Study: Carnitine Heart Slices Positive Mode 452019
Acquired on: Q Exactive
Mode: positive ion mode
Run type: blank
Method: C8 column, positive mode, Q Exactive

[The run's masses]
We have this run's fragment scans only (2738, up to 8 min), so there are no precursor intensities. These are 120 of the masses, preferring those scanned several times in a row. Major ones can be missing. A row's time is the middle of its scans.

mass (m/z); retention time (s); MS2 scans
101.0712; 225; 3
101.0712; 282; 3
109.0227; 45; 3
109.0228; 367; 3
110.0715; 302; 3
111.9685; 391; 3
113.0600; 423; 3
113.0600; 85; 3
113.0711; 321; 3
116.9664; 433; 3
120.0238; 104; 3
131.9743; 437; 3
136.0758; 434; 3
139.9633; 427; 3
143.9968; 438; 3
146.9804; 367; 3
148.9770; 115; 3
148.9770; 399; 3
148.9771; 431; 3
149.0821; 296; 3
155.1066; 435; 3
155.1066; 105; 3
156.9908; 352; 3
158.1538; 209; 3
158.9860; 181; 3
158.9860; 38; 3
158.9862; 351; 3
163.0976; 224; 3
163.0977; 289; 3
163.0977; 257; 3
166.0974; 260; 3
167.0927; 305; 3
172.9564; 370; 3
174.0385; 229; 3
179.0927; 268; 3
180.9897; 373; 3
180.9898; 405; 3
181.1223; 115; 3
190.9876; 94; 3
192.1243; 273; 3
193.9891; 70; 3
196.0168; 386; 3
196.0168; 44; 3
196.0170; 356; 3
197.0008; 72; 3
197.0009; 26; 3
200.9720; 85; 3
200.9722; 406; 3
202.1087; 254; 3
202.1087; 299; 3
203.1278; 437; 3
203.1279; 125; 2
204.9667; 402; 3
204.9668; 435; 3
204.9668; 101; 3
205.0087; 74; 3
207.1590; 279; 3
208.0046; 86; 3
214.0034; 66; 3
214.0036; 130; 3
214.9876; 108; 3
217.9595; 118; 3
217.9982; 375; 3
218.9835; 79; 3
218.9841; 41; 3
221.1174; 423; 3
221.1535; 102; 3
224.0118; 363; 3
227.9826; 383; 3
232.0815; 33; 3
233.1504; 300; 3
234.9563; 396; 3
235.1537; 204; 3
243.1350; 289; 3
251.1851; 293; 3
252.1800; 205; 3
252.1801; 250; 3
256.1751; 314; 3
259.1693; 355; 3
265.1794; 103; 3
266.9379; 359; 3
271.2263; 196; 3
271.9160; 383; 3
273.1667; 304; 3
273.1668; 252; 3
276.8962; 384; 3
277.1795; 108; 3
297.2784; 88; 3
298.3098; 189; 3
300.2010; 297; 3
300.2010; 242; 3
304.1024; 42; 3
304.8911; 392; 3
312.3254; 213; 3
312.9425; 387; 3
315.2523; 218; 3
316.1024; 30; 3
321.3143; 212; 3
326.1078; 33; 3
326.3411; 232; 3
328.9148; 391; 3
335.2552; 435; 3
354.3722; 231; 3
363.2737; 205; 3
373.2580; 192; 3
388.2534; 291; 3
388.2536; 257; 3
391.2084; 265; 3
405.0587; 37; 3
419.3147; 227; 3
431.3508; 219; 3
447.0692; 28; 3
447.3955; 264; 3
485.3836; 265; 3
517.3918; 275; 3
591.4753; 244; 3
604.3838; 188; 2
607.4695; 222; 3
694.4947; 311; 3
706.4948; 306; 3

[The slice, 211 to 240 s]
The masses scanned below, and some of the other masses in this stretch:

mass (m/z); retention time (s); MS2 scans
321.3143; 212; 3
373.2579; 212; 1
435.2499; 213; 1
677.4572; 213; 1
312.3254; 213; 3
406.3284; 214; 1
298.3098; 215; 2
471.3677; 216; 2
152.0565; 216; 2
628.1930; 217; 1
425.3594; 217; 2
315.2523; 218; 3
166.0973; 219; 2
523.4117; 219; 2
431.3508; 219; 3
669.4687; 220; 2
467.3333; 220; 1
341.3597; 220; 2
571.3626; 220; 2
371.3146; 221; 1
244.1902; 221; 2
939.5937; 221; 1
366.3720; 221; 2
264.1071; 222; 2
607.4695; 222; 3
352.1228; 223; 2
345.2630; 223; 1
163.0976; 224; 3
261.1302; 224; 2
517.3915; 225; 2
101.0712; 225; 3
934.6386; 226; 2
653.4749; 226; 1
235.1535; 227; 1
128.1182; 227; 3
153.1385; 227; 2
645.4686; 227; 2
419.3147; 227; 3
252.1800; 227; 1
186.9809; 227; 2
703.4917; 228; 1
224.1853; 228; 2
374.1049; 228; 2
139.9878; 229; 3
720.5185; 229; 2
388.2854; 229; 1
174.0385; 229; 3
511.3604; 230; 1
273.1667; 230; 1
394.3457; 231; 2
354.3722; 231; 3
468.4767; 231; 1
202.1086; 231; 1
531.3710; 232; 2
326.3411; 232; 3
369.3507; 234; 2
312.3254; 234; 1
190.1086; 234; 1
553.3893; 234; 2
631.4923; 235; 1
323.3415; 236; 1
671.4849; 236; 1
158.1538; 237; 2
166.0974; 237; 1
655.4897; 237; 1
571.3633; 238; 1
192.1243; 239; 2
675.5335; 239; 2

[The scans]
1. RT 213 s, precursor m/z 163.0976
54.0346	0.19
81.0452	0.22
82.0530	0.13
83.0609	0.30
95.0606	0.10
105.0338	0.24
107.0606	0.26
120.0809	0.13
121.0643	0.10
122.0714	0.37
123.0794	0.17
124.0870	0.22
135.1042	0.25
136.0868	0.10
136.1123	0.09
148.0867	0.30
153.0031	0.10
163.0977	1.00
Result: Ion formula C8H11N4+; adduct and structure open. This scan alone may not settle the call. (p = 0.98).
Annotated peaks:
  m/z 163.0977 C8H11N4+ (precursor)
  m/z 136.0868 C7H10N3+
  m/z 124.0870 C6H10N3+
  m/z 123.0794 C6H9N3+•
  m/z 122.0714 C6H8N3+
  m/z 121.0643 C6H7N3+•
  m/z 107.0606 C6H7N2+
  m/z 95.0606 C5H7N2+
  m/z 83.0609 C4H7N2+
  m/z 81.0452 C4H5N2+
  m/z 54.0346 C3H4N+

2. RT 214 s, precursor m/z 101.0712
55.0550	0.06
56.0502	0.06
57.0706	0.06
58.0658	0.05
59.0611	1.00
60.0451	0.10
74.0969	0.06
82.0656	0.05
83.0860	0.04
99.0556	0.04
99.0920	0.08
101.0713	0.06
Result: Likely formula C4H8N2O ([M+H]+, ion C4H9N2O+). (p = 0.81).
Annotated peaks:
  m/z 101.0713 C4H9N2O+ (precursor)
  m/z 60.0451 C2H6NO+
  m/z 59.0611 C2H7N2+
  m/z 58.0658 C3H8N+
  m/z 56.0502 C3H6N+

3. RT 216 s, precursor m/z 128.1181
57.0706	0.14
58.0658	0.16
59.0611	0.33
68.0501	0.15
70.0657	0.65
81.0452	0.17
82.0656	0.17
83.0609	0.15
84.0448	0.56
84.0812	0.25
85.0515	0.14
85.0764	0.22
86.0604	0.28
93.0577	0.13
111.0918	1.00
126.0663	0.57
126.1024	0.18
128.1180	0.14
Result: Likely formula C6H13N3 ([M+H]+, ion C6H14N3+). (p = 0.88).
Annotated peaks:
  m/z 128.1180 C6H14N3+ (precursor)
  m/z 111.0918 C6H11N2+
  m/z 85.0764 C4H9N2+
  m/z 84.0812 C5H10N+
  m/z 83.0609 C4H7N2+
  m/z 82.0656 C5H8N+
  m/z 70.0657 C4H8N+
  m/z 68.0501 C4H6N+
  m/z 59.0611 C2H7N2+
  m/z 58.0658 C3H8N+
  m/z 57.0706 C4H9+
Candidates for C6H13N3 [M+H]+, with the chance of each:
  NCCN1C=CNCC1 (in silico) 0.09
  CCN1C=CN(N)CC1 (in silico) 0.05
  not listed 0.86

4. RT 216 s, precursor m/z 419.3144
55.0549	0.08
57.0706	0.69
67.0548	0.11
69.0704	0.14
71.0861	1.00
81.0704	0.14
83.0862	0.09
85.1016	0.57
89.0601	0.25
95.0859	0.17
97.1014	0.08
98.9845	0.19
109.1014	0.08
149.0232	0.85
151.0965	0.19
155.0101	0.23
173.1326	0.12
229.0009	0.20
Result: Likely formula C26H42O4 ([M+H]+, ion C26H43O4+). (p = 0.85).
Annotated peaks:
  m/z 173.1326 C13H17+
  m/z 151.0965 C6H15O4+
  m/z 149.0232 C8H5O3+
  m/z 109.1014 C8H13+
  m/z 97.1014 C7H13+
  m/z 95.0859 C7H11+
  m/z 85.1016 C6H13+
  m/z 83.0862 C6H11+
  m/z 81.0704 C6H9+
  m/z 71.0861 C5H11+
  m/z 69.0704 C5H9+
  m/z 67.0548 C5H7+
  m/z 57.0706 C4H9+
  m/z 55.0549 C4H7+
Candidates for C26H42O4 [M+H]+, with the chance of each:
  Diisononyl phthalate, CC(C)CCCCCCOC(=O)c1ccccc1C(=O)OCCCCCCC(C)C 0.27
  2-(16-methylheptadecoxycarbonyl)benzoic acid, CC(C)CCCCCCCCCCCCCCCOC(=O)c1ccccc1C(=O)O 0.06
  bis(2,3-dimethylheptan-2-yl) benzene-1,2-dicarboxylate, CCCCC(C)C(C)(C)OC(=O)c1ccccc1C(=O)OC(C)(C)C(C)CCCC 0.04
  2-octadecoxycarbonylbenzoic acid, CCCCCCCCCCCCCCCCCCOC(=O)c1ccccc1C(=O)O 0.04
  not listed 0.59

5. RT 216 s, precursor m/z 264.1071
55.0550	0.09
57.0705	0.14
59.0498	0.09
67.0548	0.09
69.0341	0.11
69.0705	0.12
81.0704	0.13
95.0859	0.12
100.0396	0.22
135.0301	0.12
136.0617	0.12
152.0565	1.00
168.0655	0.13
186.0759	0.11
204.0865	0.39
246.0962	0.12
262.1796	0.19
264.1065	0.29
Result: Ion formula probably C10H18NO7+. The call may need more than this one scan. (p = 0.65).
Annotated peaks:
  m/z 264.1065 C10H18NO7+ (precursor)
  m/z 204.0865 C8H14NO5+
  m/z 186.0759 C8H12NO4+
  m/z 168.0655 C8H10NO3+
  m/z 152.0565 C4H10NO5+
  m/z 100.0396 C4H6NO2+
  m/z 95.0859 C7H11+
  m/z 81.0704 C6H9+
  m/z 69.0705 C5H9+
  m/z 69.0341 C4H5O+
  m/z 67.0548 C5H7+
  m/z 59.0498 C3H7O+
  m/z 57.0705 C4H9+
  m/z 55.0550 C4H7+

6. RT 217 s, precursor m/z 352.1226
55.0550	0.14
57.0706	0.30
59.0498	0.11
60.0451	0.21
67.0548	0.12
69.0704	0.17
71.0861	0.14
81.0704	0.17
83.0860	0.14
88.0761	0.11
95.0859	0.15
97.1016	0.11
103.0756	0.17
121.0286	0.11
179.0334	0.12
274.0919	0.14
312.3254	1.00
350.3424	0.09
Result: Likely formula C13H21NO10 ([M+H]+, ion C13H22NO10+). (p = 0.96). Likely class: Organooxygen compounds.
Annotated peaks:
  m/z 274.0919 C11H16NO7+
  m/z 179.0334 C9H7O4+
  m/z 121.0286 C7H5O2+
  m/z 103.0756 C5H11O2+
  m/z 97.1016 C7H13+
  m/z 95.0859 C7H11+
  m/z 88.0761 C4H10NO+
  m/z 83.0860 C6H11+
  m/z 81.0704 C6H9+
  m/z 71.0861 C5H11+
  m/z 69.0704 C5H9+
  m/z 67.0548 C5H7+
  m/z 60.0451 C2H6NO+
  m/z 59.0498 C3H7O+
  m/z 57.0706 C4H9+
  m/z 55.0550 C4H7+

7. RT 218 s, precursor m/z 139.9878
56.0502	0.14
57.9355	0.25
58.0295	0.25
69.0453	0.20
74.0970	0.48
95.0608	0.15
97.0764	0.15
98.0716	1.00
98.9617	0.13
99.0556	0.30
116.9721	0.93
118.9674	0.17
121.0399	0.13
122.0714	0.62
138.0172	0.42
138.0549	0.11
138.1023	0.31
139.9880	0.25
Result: Unknown.

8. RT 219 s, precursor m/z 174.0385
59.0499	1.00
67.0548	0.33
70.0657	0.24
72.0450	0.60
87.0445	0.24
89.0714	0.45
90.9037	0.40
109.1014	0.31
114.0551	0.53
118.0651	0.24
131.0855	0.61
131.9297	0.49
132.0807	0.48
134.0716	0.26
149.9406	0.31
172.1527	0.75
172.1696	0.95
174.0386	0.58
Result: Ion formula probably C5H5N5NaO+. This ion alone may not settle the call. Some main peaks are unassigned, so the spectrum may be mixed.

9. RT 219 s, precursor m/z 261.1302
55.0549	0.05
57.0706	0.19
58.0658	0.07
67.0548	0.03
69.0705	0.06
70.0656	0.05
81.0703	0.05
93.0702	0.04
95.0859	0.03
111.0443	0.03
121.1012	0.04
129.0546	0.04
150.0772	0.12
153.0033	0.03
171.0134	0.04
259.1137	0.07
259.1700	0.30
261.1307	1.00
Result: Fragments with one fitting formula: 121.1012 C9H13+, 95.0859 C7H11+, 93.0702 C7H9+, 81.0703 C6H9+, 69.0705 C5H9+, 67.0548 C5H7+, 58.0658 C3H8N+, 57.0706 C4H9+, 55.0549 C4H7+.

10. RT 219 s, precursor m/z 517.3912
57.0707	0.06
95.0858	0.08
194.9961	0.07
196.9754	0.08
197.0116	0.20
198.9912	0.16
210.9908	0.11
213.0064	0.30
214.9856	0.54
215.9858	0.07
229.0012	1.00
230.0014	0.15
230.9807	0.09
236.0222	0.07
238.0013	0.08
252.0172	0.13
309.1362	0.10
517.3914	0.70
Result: Fragments with one fitting formula: 95.0858 C7H11+.

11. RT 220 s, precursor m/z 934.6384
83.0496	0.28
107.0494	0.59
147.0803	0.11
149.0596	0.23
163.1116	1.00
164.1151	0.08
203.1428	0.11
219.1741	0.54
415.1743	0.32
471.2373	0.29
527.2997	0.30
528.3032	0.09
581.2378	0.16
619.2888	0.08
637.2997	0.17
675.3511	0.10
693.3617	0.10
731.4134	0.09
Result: [M+NH4]+ of C56H84O10, probably CC(C)(C)c1cc(CCC(=O)OCC(CO)(COC(=O)CCc2cc(C(C)(C)C)c(O)c(C(C)(C)C)c2)COC(=O)CCc2cc(C(C)(C)C)c(O)c(C(C)(C)C)c2)cc(C(C)(C)C)c1O. (p = 0.75).
Annotated peaks:
  m/z 693.3617 C40H53O10+
  m/z 637.2997 C36H45O10+
  m/z 581.2378 C32H37O10+
  m/z 527.2997 C31H43O7+
  m/z 471.2373 C27H35O7+
  m/z 415.1743 C23H27O7+
  m/z 219.1741 C15H23O+
  m/z 203.1428 C14H19O+
  m/z 163.1116 C11H15O+
  m/z 149.0596 C9H9O2+
  m/z 147.0803 C10H11O+
  m/z 107.0494 C7H7O+ hydroxybenzyl
  m/z 83.0496 C5H7O+
Candidates for C56H84O10 [M+NH4]+, with the chance of each:
  CC(C)(C)c1cc(CCC(=O)OCC(CO)(COC(=O)CCc2cc(C(C)(C)C)c(O)c(C(C)(C)C)c2)COC(=O)CCc2cc(C(C)(C)C)c(O)c(C(C)(C)C)c2)cc(C(C)(C)C)c1O 0.75
  not listed 0.25

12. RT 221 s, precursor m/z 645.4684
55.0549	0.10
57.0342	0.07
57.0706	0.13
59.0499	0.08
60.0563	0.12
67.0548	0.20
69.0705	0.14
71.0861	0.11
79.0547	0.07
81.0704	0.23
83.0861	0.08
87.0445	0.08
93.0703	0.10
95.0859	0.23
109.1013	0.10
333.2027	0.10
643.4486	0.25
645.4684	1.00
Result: Ion formula probably C37H66NaO7+. This ion alone may not settle the call. (p = 0.61).
Annotated peaks:
  m/z 645.4684 C37H66NaO7+ (precursor)
  m/z 109.1013 C8H13+
  m/z 95.0859 C7H11+
  m/z 93.0703 C7H9+
  m/z 87.0445 C4H7O2+
  m/z 83.0861 C6H11+
  m/z 81.0704 C6H9+
  m/z 79.0547 C6H7+
  m/z 71.0861 C5H11+
  m/z 69.0705 C5H9+
  m/z 67.0548 C5H7+
  m/z 59.0499 C3H7O+
  m/z 57.0706 C4H9+
  m/z 57.0342 C3H5O+
  m/z 55.0549 C4H7+

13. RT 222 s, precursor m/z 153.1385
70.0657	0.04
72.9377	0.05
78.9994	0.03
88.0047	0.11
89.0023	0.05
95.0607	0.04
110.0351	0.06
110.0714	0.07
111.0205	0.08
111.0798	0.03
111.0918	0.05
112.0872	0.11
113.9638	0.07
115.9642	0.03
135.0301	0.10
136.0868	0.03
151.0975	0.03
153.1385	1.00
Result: Ion formula C9H17N2+; adduct and structure open. This ion alone may not settle the call.

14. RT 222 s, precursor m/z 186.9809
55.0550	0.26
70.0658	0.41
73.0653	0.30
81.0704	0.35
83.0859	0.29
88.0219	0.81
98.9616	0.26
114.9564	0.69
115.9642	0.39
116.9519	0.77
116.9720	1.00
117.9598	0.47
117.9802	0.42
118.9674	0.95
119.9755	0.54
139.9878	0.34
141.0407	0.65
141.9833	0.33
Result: Likely inorganic or metal-containing ion. (p = 0.80)

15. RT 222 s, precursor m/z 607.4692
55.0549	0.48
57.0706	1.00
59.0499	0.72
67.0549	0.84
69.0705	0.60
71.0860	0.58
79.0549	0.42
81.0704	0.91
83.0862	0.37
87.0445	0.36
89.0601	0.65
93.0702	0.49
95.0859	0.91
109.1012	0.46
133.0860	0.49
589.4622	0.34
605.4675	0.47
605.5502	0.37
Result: Fragments with one fitting formula: 133.0860 C6H13O3+, 109.1012 C8H13+, 95.0859 C7H11+, 93.0702 C7H9+, 89.0601 C4H9O2+, 87.0445 C4H7O2+, 83.0862 C6H11+, 81.0704 C6H9+, 79.0549 C6H7+, 71.0860 C5H11+, 69.0705 C5H9+, 67.0549 C5H7+, 59.0499 C3H7O+, 57.0706 C4H9+, 55.0549 C4H7+. Possible markers: 133.0860 (polyethylene glycol unit), 89.0601 (polyethylene glycol unit).

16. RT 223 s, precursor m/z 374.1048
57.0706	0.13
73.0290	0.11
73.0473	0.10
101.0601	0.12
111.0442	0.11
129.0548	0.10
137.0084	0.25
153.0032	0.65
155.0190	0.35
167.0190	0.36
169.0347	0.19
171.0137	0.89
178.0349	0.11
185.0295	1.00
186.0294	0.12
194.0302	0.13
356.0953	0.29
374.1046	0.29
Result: Likely formula C13H21NO10 ([M+Na]+, ion C13H21NNaO10+). This scan alone may not settle the call. (p = 0.81).
Annotated peaks:
  m/z 374.1046 C13H21NNaO10+ (precursor)
  m/z 356.0953 C13H19NNaO9+
  m/z 194.0302 C5H8NO7+
  m/z 185.0295 C4H9O8+
  m/z 178.0349 C5H8NO6+
  m/z 169.0347 C4H9O7+
  m/z 167.0190 C4H7O7+
  m/z 137.0084 C3H5O6+
  m/z 129.0548 C6H9O3+
  m/z 111.0442 C6H7O2+
  m/z 101.0601 C5H9O2+
  m/z 73.0290 C3H5O2+
  m/z 57.0706 C4H9+
Candidates for C13H21NO10 [M+Na]+, with the chance of each:
  N-Acetyl-9-O-acetylneuraminic acid, CC(=O)NC1C(O)CC(O)(C(=O)O)OC1C(O)C(O)COC(C)=O 0.08
  CC(=O)NC1C(C(O)C(O)CO)OC(O)(C(=O)O)CC1(O)C(C)=O 0.03
  not listed 0.89

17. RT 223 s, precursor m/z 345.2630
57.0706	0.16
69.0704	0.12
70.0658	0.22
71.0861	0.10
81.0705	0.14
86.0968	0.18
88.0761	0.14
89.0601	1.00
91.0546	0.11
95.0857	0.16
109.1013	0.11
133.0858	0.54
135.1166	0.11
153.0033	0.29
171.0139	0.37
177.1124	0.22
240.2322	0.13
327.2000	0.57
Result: Fragments with one fitting formula: 135.1166 C10H15+, 133.0858 C6H13O3+, 109.1013 C8H13+, 95.0857 C7H11+, 91.0546 C7H7+, 89.0601 C4H9O2+, 88.0761 C4H10NO+, 86.0968 C5H12N+, 81.0705 C6H9+, 71.0861 C5H11+, 70.0658 C4H8N+, 69.0704 C5H9+, 57.0706 C4H9+. Possible markers: 133.0858 (polyethylene glycol unit), 89.0601 (polyethylene glycol unit), 70.0658 (proline immonium).

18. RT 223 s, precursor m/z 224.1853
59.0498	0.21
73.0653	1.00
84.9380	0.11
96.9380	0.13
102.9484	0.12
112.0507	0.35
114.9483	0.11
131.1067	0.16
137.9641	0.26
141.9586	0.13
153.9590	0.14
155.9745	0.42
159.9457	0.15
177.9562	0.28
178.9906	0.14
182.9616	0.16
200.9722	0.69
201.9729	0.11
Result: Likely formula C10H22O4 ([M+NH4]+, ion C10H26NO4+). Some main peaks are unassigned, so the spectrum may be mixed.

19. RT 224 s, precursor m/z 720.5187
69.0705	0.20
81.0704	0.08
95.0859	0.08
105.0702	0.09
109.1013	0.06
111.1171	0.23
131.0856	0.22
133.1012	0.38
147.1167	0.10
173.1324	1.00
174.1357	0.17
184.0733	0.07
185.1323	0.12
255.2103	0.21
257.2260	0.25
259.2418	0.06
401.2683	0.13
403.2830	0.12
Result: Candidate ion formulas, none certain: C45H70NO6+, score 0.55. If C45H70NO6+: peaks explained: 401.2683 C25H37O4+, 259.2418 C19H31+, 257.2260 C19H29+, 255.2103 C19H27+, 185.1323 C14H17+, 173.1324 C13H17+, 147.1167 C11H15+, 133.1012 C10H13+, 131.0856 C10H11+, 111.1171 C8H15+, 109.1013 C8H13+, 105.0702 C8H9+, 95.0859 C7H11+, 81.0704 C6H9+, 69.0705 C5H9+.

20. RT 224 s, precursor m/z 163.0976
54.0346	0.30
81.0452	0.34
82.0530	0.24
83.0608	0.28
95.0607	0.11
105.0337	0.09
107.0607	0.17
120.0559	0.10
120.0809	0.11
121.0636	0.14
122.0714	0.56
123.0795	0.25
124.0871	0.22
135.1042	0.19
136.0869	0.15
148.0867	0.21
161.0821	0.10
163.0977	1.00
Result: Ion formula C8H11N4+; adduct and structure open. (p = 0.99).
Annotated peaks:
  m/z 163.0977 C8H11N4+ (precursor)
  m/z 136.0869 C7H10N3+
  m/z 124.0871 C6H10N3+
  m/z 123.0795 C6H9N3+•
  m/z 122.0714 C6H8N3+
  m/z 121.0636 C6H7N3+•
  m/z 120.0559 C6H6N3+
  m/z 107.0607 C6H7N2+
  m/z 95.0607 C5H7N2+
  m/z 83.0608 C4H7N2+
  m/z 81.0452 C4H5N2+
  m/z 54.0346 C3H4N+

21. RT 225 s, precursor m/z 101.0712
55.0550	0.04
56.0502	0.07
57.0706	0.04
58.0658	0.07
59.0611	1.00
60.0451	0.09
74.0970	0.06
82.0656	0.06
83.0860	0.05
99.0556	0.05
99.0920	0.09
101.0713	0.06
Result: Likely formula C4H8N2O ([M+H]+, ion C4H9N2O+). (p = 0.81).
Annotated peaks:
  m/z 101.0713 C4H9N2O+ (precursor)
  m/z 60.0451 C2H6NO+
  m/z 59.0611 C2H7N2+
  m/z 58.0658 C3H8N+
  m/z 56.0502 C3H6N+

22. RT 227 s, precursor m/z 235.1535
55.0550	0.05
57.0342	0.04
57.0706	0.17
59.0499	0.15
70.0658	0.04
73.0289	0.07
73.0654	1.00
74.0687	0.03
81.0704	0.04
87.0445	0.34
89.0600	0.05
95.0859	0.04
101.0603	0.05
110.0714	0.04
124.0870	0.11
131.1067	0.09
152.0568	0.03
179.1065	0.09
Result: Ion formula C11H23O5+; adduct and structure open. (p = 1.00).
Annotated peaks:
  m/z 131.1067 C7H15O2+
  m/z 101.0603 C5H9O2+
  m/z 95.0859 C7H11+
  m/z 89.0600 C4H9O2+
  m/z 87.0445 C4H7O2+
  m/z 73.0654 C4H9O+
  m/z 73.0289 C3H5O2+
  m/z 59.0499 C3H7O+
  m/z 57.0706 C4H9+
  m/z 55.0550 C4H7+

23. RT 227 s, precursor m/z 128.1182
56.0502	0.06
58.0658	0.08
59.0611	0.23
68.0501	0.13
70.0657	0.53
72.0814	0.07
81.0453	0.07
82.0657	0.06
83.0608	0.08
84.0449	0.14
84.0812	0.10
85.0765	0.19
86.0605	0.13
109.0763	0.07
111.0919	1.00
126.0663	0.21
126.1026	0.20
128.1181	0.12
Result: Ion formula C6H14N3+; adduct and structure open. (p = 1.00).
Annotated peaks:
  m/z 128.1181 C6H14N3+ (precursor)
  m/z 111.0919 C6H11N2+
  m/z 85.0765 C4H9N2+
  m/z 84.0812 C5H10N+
  m/z 83.0608 C4H7N2+
  m/z 82.0657 C5H8N+
  m/z 72.0814 C4H10N+
  m/z 70.0657 C4H8N+
  m/z 68.0501 C4H6N+
  m/z 59.0611 C2H7N2+
  m/z 58.0658 C3H8N+
  m/z 56.0502 C3H6N+
Candidates for C6H13N3 [M+H]+, with the chance of each:
  2-(2-methyl-4,5-dihydroimidazol-1-yl)ethanamine, CC1=NCCN1CCN 0.10
  not listed 0.90

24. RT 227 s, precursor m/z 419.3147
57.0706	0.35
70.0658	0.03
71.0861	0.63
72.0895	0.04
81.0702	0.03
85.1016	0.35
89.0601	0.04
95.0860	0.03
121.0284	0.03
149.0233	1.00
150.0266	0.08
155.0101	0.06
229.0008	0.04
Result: Ion C26H43O4+; neutral C26H42O4, RDBE 6; structure open.
Annotated peaks:
  m/z 149.0233 C8H5O3+
  m/z 85.1016 C6H13+
  m/z 71.0861 C5H11+
  m/z 57.0706 C4H9+

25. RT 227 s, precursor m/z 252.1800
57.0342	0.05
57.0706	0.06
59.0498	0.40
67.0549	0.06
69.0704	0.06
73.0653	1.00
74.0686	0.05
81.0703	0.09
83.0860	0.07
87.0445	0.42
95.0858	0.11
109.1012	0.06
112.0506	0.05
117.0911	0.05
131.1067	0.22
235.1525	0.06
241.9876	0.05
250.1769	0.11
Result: Likely formula C11H22O5 ([M+NH4]+, ion C11H26NO5+). (p = 0.98).
Annotated peaks:
  m/z 131.1067 C7H15O2+
  m/z 117.0911 C6H13O2+
  m/z 109.1012 C8H13+
  m/z 95.0858 C7H11+
  m/z 87.0445 C4H7O2+
  m/z 83.0860 C6H11+
  m/z 81.0703 C6H9+
  m/z 73.0653 C4H9O+
  m/z 69.0704 C5H9+
  m/z 67.0549 C5H7+
  m/z 59.0498 C3H7O+
  m/z 57.0706 C4H9+
  m/z 57.0342 C3H5O+

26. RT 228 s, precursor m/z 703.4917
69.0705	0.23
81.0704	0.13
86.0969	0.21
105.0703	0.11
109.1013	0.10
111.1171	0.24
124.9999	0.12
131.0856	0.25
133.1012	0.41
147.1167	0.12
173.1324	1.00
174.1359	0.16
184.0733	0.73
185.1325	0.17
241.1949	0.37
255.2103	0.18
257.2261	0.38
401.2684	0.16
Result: Fragments with one fitting formula: 173.1324 C13H17+, 147.1167 C11H15+, 133.1012 C10H13+, 131.0856 C10H11+, 111.1171 C8H15+, 109.1013 C8H13+, 105.0703 C8H9+, 86.0969 C5H12N+, 81.0704 C6H9+, 69.0705 C5H9+.

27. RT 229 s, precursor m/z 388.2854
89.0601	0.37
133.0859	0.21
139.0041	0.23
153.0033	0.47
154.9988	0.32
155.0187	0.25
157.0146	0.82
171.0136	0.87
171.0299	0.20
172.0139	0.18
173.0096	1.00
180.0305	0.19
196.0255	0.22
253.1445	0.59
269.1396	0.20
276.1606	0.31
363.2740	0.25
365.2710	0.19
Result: Fragments with one fitting formula: 133.0859 C6H13O3+, 89.0601 C4H9O2+. Possible markers: 133.0859 (polyethylene glycol unit), 89.0601 (polyethylene glycol unit).

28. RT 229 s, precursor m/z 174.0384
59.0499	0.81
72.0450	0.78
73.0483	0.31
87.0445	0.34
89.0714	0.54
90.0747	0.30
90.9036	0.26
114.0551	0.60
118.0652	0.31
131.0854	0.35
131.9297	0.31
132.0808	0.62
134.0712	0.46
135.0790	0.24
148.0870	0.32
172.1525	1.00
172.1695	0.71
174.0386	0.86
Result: Fragments with one fitting formula: 114.0551 C5H8NO2+, 87.0445 C4H7O2+, 72.0450 C3H6NO+, 59.0499 C3H7O+.

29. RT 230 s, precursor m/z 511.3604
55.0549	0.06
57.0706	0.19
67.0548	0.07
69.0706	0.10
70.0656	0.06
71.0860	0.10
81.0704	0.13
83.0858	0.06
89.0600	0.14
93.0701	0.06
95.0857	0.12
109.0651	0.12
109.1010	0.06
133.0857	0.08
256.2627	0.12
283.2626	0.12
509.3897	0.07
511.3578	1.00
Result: Fragments with one fitting formula: 109.1010 C8H13+, 109.0651 C7H9O+, 95.0857 C7H11+, 93.0701 C7H9+, 89.0600 C4H9O2+, 83.0858 C6H11+, 81.0704 C6H9+, 71.0860 C5H11+, 70.0656 C4H8N+, 69.0706 C5H9+, 67.0548 C5H7+, 57.0706 C4H9+, 55.0549 C4H7+. Possible markers: 89.0600 (polyethylene glycol unit), 70.0656 (proline immonium).

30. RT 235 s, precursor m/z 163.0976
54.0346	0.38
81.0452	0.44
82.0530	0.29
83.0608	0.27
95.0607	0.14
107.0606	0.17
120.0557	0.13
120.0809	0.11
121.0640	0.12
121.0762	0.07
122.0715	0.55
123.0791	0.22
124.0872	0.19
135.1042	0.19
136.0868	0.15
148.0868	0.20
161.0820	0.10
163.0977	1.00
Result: Ion formula C8H11N4+; adduct and structure open. (p = 1.00).
Annotated peaks:
  m/z 163.0977 C8H11N4+ (precursor)
  m/z 136.0868 C7H10N3+
  m/z 124.0872 C6H10N3+
  m/z 123.0791 C6H9N3+•
  m/z 122.0715 C6H8N3+
  m/z 121.0762 C7H9N2+
  m/z 121.0640 C6H7N3+•
  m/z 120.0557 C6H6N3+
  m/z 107.0606 C6H7N2+
  m/z 95.0607 C5H7N2+
  m/z 83.0608 C4H7N2+
  m/z 81.0452 C4H5N2+
  m/z 54.0346 C3H4N+

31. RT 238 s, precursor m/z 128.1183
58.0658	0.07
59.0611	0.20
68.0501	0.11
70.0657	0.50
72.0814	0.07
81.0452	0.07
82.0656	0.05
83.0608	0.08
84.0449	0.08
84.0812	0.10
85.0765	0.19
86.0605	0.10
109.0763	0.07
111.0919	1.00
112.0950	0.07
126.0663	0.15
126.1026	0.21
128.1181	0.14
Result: Ion formula C6H14N3+; adduct and structure open. (p = 0.99).
Annotated peaks:
  m/z 128.1181 C6H14N3+ (precursor)
  m/z 111.0919 C6H11N2+
  m/z 85.0765 C4H9N2+
  m/z 84.0812 C5H10N+
  m/z 83.0608 C4H7N2+
  m/z 82.0656 C5H8N+
  m/z 72.0814 C4H10N+
  m/z 70.0657 C4H8N+
  m/z 68.0501 C4H6N+
  m/z 59.0611 C2H7N2+
  m/z 58.0658 C3H8N+

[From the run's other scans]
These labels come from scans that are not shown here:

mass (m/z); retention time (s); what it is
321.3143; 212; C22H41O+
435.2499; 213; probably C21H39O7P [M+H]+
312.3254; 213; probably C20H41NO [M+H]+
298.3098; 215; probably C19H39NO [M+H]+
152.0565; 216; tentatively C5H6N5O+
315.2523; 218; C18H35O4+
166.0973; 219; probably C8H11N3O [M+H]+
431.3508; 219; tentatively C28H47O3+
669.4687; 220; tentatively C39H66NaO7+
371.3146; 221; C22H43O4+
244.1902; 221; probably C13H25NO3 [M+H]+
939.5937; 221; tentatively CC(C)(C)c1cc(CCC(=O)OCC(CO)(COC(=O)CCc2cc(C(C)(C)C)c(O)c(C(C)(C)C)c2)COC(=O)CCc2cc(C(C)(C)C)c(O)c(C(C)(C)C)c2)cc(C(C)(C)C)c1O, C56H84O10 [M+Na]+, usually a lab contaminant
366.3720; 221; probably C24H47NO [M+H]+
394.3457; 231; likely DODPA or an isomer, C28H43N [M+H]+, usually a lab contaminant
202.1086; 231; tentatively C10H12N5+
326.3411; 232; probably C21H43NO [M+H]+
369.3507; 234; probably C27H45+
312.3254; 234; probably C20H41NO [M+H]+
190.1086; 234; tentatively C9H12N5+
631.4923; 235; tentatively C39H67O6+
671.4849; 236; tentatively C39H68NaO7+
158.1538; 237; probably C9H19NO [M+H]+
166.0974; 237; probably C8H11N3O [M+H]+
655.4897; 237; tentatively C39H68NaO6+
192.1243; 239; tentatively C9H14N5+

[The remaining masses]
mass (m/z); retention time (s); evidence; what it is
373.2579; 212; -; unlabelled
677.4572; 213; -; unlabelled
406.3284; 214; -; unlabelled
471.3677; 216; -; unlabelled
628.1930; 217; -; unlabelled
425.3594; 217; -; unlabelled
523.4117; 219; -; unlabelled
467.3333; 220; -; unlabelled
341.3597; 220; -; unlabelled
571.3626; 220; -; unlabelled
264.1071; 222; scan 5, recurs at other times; tentatively C10H18NO7+ (perhaps background, or a peak's tail)
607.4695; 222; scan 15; unlabelled
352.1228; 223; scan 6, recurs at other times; probably C13H21NO10 [M+H]+ (perhaps background, or a peak's tail)
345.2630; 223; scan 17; unlabelled
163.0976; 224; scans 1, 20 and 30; probably C8H11N4+
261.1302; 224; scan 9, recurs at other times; unlabelled (perhaps background, or a peak's tail)
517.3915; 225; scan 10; unlabelled
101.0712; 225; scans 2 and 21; probably C4H8N2O [M+H]+
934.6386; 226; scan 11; likely CC(C)(C)c1cc(CCC(=O)OCC(CO)(COC(=O)CCc2cc(C(C)(C)C)c(O)c(C(C)(C)C)c2)COC(=O)CCc2cc(C(C)(C)C)c(O)c(C(C)(C)C)c2)cc(C(C)(C)C)c1O, C56H84O10 [M+NH4]+, usually a lab contaminant
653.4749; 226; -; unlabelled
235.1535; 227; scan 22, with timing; probably [M+H]+ of the molecule that gives 252.1800 (C11H22O5)
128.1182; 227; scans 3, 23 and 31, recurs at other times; probably C6H13N3 [M+H]+ (perhaps background, or a peak's tail)
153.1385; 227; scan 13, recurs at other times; probably C9H17N2+ (perhaps background, or a peak's tail)
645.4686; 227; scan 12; tentatively C37H66NaO7+
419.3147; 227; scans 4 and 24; probably C26H42O4 [M+H]+
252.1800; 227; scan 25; probably C11H22O5 [M+NH4]+
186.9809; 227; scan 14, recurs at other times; probably an inorganic or metal-containing ion (perhaps background, or a peak's tail)
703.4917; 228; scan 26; unlabelled
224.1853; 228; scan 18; probably C10H22O4 [M+NH4]+ (the spectrum may be mixed)
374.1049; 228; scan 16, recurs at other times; probably C13H21NO10 [M+Na]+ (perhaps background, or a peak's tail)
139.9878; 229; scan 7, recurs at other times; unlabelled (perhaps background, or a peak's tail)
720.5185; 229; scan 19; unlabelled
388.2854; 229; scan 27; unlabelled
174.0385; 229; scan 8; tentatively C5H5N5NaO+ (the spectrum may be mixed)
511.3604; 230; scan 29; unlabelled
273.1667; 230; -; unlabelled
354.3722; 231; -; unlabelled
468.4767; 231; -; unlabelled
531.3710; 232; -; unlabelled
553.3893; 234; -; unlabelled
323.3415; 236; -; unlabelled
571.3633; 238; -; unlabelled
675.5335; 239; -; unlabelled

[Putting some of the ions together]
- At 227 s, 2 masses probably come from one molecule, C11H22O5: 252.1800 [M+NH4]+ and 235.1535 [M+H]+.